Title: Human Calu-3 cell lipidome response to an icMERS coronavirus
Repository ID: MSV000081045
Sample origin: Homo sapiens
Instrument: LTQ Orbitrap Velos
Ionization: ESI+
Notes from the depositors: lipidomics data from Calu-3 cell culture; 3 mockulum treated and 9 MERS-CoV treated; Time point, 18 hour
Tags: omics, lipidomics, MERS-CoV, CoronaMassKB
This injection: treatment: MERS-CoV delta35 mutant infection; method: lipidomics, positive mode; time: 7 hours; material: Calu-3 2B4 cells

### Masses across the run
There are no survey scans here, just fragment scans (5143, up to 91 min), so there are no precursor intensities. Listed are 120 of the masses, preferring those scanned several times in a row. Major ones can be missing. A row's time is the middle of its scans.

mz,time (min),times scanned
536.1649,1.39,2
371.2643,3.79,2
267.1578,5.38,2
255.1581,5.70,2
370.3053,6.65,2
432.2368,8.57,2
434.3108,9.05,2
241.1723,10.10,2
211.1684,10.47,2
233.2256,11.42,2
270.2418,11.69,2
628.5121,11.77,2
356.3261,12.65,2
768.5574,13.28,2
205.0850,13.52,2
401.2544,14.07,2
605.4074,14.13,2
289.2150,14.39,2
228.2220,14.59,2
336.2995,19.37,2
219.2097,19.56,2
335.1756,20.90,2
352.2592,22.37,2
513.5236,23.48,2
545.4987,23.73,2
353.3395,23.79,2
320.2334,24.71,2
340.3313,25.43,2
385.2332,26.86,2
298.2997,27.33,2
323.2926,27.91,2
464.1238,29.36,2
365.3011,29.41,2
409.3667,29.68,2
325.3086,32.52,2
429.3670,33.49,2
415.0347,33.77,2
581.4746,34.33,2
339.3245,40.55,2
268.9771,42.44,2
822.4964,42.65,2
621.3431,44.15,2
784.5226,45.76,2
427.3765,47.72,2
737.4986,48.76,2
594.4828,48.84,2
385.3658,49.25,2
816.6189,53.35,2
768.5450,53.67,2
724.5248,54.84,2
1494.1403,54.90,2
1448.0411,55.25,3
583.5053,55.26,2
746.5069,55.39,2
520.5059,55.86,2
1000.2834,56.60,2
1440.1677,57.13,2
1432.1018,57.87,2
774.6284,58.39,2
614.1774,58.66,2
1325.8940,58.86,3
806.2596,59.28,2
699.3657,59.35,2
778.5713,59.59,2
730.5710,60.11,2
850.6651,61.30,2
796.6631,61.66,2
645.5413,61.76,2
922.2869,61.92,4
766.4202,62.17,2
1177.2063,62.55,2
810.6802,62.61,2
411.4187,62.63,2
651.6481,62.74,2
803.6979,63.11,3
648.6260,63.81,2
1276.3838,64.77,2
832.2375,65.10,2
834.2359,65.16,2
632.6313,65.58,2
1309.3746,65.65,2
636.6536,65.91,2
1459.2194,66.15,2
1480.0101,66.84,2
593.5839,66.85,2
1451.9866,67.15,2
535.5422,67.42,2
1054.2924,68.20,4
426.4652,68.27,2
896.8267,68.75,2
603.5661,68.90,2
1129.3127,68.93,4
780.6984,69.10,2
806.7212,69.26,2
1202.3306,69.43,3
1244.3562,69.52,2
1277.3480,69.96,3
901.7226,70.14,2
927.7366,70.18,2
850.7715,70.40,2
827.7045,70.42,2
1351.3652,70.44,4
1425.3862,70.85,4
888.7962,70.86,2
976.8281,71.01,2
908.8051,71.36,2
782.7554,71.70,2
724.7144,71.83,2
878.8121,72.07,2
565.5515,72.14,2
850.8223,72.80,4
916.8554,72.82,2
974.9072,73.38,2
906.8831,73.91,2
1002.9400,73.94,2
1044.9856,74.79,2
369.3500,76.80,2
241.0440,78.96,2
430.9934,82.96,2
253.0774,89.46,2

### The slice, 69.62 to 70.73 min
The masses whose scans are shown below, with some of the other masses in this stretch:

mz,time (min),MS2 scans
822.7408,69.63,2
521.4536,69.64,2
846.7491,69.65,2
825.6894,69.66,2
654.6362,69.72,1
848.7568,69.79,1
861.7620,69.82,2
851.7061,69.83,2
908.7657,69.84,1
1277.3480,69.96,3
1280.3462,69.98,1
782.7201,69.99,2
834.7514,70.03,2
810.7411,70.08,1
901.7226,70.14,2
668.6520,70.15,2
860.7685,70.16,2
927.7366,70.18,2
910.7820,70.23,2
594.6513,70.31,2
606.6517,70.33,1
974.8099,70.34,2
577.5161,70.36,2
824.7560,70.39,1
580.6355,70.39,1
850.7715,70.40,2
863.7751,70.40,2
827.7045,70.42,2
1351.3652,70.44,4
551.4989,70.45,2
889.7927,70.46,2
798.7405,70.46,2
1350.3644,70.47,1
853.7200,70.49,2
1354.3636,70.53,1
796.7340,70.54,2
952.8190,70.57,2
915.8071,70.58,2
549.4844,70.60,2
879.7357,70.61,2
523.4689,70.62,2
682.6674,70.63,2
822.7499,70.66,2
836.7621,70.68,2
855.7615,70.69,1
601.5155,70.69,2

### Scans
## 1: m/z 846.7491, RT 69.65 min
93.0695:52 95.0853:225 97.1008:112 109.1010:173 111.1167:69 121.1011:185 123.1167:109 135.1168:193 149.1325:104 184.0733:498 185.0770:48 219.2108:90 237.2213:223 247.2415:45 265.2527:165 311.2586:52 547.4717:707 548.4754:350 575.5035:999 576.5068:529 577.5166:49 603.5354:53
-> Level 3: TG 50:3 | C53H96O6 | [M+NH4]+. Sum composition; the individual chains are not resolved.
Annotated peaks:
93.0695 C7H9+
95.0853 C7H11+
97.1008 C7H13+
109.1010 C8H13+
111.1167 C8H15+
121.1011 C9H13+
123.1167 C9H15+
135.1168 C10H15+
149.1325 C11H17+
219.2108 C16H27+
237.2213 C16H29O+
247.2415 C18H31+
265.2527 C18H33O+
311.2586 C19H35O3+
547.4717 C35H63O4+
575.5035 C37H67O4+
577.5166 C37H69O4+
603.5354 C39H71O4+

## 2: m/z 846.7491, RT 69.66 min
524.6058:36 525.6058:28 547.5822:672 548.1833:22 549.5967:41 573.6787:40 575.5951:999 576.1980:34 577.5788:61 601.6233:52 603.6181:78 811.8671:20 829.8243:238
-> Tentative composition C53H100NO6+. A better scan would help confirm this.

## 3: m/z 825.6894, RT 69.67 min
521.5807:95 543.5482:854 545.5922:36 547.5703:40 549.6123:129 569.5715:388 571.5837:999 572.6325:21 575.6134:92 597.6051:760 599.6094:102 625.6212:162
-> The ion is C51H94NaO6+. A better scan would help confirm this.

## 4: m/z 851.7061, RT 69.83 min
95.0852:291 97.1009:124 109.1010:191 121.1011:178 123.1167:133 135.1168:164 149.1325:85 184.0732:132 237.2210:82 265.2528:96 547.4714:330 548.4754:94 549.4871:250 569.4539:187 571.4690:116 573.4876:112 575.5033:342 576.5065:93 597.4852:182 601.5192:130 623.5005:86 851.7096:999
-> Low-mass fragments fit 149.1325 C11H17+, 135.1168 C10H15+, 123.1167 C9H15+, 121.1011 C9H13+, 109.1010 C8H13+, 97.1009 C7H13+, 95.0852 C7H11+.

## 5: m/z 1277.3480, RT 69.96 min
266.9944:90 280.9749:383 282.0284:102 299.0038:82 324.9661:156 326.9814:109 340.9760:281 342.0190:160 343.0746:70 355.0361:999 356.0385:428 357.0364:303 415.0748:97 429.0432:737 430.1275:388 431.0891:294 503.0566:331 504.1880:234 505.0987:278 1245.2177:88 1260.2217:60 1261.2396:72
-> Likely siloxane background ion. A better scan would help confirm this.

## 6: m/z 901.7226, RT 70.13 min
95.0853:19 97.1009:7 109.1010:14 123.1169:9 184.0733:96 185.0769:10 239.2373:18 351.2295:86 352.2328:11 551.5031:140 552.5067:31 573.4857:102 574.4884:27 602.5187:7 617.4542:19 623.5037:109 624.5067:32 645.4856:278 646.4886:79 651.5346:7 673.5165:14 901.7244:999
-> Low-mass fragments fit 109.1010 C8H13+, 95.0853 C7H11+.

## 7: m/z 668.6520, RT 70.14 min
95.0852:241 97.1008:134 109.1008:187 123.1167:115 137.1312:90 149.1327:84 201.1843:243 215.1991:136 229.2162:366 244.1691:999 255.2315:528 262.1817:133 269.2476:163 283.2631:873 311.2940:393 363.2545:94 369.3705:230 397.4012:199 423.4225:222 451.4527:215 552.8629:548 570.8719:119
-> The ion is C42H86NO4+. Class: Fatty Acyls.
Annotated peaks:
95.0852 C7H11+
97.1008 C7H13+
109.1008 C8H13+
123.1167 C9H15+
149.1327 C11H17+
201.1843 C12H25O2+
229.2162 C14H29O2+
255.2315 C16H31O2+
269.2476 C17H33O2+
283.2631 C18H35O2+
311.2940 C20H39O2+
451.4527 C30H59O2+

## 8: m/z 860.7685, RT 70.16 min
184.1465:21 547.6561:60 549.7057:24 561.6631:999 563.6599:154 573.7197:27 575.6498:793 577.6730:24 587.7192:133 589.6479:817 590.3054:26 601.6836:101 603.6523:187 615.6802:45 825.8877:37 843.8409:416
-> Tentative composition C54H102NO6+. A better scan would help confirm this.

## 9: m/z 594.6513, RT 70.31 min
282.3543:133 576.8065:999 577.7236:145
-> Likely inorganic or metal-containing ion.

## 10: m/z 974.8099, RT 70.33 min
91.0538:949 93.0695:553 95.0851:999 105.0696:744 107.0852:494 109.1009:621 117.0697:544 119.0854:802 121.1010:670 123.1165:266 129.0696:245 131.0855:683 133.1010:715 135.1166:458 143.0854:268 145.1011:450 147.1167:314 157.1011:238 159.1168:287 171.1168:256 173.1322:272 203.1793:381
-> Tentative composition C63H108NO6+.
Annotated peaks:
91.0538 C7H7+
93.0695 C7H9+
95.0851 C7H11+
105.0696 C8H9+
107.0852 C8H11+
109.1009 C8H13+
117.0697 C9H9+
119.0854 C9H11+
121.1010 C9H13+
123.1165 C9H15+
129.0696 C10H9+
131.0855 C10H11+
133.1010 C10H13+
135.1166 C10H15+
143.0854 C11H11+
145.1011 C11H13+
147.1167 C11H15+
157.1011 C12H13+
159.1168 C12H15+
171.1168 C13H15+
173.1322 C13H17+
203.1793 C15H23+

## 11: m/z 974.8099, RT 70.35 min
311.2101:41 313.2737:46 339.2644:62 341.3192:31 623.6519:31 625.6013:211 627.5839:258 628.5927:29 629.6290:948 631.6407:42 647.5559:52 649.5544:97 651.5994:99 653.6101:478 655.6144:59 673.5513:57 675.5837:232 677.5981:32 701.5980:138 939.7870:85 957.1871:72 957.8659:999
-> Tentative composition C63H108NO6+. A better scan would help confirm this.

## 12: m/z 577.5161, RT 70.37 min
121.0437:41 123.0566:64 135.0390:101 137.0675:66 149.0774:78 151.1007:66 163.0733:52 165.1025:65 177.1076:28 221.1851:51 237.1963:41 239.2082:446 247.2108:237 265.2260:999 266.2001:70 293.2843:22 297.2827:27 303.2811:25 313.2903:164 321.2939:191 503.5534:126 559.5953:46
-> The ion is C37H69O4+. A better scan would help confirm this. Much of the strong signal is not assigned to this ion.

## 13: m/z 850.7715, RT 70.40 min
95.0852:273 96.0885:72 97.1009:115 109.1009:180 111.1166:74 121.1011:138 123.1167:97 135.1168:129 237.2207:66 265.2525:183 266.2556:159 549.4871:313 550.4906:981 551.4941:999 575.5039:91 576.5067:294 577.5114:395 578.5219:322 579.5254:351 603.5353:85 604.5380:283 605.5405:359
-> Tentative composition C53H102NO6+. What was isolated is the M+2 isotope of that ion.

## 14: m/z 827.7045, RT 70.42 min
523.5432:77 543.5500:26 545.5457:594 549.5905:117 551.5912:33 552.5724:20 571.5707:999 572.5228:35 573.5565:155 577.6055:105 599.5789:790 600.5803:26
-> The ion is C51H96NaO6+. A better scan would help confirm this.

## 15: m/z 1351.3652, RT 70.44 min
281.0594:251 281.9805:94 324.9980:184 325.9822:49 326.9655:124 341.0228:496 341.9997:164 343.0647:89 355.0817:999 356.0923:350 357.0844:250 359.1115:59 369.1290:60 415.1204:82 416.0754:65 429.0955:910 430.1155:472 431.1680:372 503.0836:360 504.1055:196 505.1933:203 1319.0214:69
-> Likely siloxane background ion. A better scan would help confirm this.

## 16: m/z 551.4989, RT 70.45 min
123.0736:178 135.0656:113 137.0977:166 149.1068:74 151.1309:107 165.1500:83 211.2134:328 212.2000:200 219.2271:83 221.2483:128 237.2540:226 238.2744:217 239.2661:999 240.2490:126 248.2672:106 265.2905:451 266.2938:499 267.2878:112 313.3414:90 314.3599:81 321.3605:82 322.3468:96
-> Tentative composition C35H67O4+. A better scan would help confirm this.

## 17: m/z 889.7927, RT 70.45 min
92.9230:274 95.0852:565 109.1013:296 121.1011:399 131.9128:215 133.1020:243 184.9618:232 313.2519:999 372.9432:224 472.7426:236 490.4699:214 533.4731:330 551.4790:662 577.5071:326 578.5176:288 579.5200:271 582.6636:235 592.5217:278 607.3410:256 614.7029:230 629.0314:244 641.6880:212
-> Tentative composition C55H105N2O6+. Another ion of the same compound would help confirm this.

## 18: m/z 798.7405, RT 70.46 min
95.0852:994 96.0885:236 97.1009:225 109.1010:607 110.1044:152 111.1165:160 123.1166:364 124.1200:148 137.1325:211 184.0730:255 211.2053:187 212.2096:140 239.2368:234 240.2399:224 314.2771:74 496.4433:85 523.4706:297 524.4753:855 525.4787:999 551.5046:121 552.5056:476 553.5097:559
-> Low-mass fragments fit 137.1325 C10H17+, 123.1166 C9H15+, 111.1165 C8H15+, 109.1010 C8H13+, 97.1009 C7H13+, 95.0852 C7H11+.

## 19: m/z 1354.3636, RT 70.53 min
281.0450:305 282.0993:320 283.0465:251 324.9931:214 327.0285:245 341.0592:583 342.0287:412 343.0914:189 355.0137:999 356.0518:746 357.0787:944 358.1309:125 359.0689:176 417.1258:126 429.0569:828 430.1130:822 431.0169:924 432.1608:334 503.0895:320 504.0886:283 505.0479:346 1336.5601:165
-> Likely siloxane background ion. A better scan would help confirm this.

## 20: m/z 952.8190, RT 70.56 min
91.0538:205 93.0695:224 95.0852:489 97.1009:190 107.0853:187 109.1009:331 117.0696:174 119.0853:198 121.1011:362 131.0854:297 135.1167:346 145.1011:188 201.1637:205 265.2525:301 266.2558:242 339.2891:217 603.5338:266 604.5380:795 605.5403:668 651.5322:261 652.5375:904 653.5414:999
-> The ion is C61H108NO6+. Class: Glycerolipids. What was isolated is the M+2 isotope of that ion.

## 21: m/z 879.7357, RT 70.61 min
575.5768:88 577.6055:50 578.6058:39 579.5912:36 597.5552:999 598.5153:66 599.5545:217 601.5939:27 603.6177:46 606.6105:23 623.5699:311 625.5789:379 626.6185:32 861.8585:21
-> The ion is C55H100NaO6+. A better scan would help confirm this.

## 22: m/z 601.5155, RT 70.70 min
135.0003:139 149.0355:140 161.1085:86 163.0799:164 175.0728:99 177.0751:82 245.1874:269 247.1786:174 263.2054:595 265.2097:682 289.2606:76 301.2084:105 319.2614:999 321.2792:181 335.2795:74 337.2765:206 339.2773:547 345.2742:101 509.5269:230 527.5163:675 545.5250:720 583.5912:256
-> Tentative composition C39H69O4+. A better scan would help confirm this.

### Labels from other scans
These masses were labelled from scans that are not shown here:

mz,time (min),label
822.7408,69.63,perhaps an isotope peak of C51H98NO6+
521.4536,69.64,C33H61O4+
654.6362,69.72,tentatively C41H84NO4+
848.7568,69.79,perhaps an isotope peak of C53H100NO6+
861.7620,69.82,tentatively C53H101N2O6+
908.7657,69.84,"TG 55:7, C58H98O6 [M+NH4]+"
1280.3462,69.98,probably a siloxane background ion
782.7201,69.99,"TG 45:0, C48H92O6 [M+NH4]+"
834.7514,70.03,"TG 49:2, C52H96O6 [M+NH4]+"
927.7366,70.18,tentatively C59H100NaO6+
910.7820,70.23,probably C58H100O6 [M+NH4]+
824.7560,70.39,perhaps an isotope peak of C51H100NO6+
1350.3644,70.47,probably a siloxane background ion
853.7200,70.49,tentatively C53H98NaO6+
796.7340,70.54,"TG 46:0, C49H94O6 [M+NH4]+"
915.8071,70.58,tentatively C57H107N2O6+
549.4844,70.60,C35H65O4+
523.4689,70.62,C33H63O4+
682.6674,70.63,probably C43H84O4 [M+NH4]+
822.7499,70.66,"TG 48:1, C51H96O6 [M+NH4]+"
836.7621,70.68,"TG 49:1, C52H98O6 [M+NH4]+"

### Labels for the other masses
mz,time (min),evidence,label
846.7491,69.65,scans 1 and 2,"TG 50:3, C53H96O6 [M+NH4]+"
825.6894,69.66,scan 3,probably C51H94NaO6+
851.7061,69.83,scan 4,no label
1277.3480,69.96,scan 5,probably a siloxane background ion
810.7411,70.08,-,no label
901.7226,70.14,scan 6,no label
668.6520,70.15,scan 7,C42H86NO4+
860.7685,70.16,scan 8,tentatively C54H102NO6+
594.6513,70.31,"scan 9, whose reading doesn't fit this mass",no label
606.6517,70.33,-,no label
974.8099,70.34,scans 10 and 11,tentatively C63H108NO6+
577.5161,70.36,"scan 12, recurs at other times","probably C37H69O4+ (the spectrum may be mixed) (perhaps background, or a peak's tail)"
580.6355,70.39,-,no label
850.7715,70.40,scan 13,perhaps an isotope peak of C53H102NO6+
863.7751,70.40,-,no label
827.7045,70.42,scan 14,probably C51H96NaO6+
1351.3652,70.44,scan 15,probably a siloxane background ion
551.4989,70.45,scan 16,tentatively C35H67O4+
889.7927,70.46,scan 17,tentatively C55H105N2O6+
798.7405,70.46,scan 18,no label
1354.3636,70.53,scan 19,probably a siloxane background ion
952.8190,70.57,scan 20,perhaps an isotope peak of C61H108NO6+
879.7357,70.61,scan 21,probably C55H100NaO6+
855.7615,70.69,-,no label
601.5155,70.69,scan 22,tentatively C39H69O4+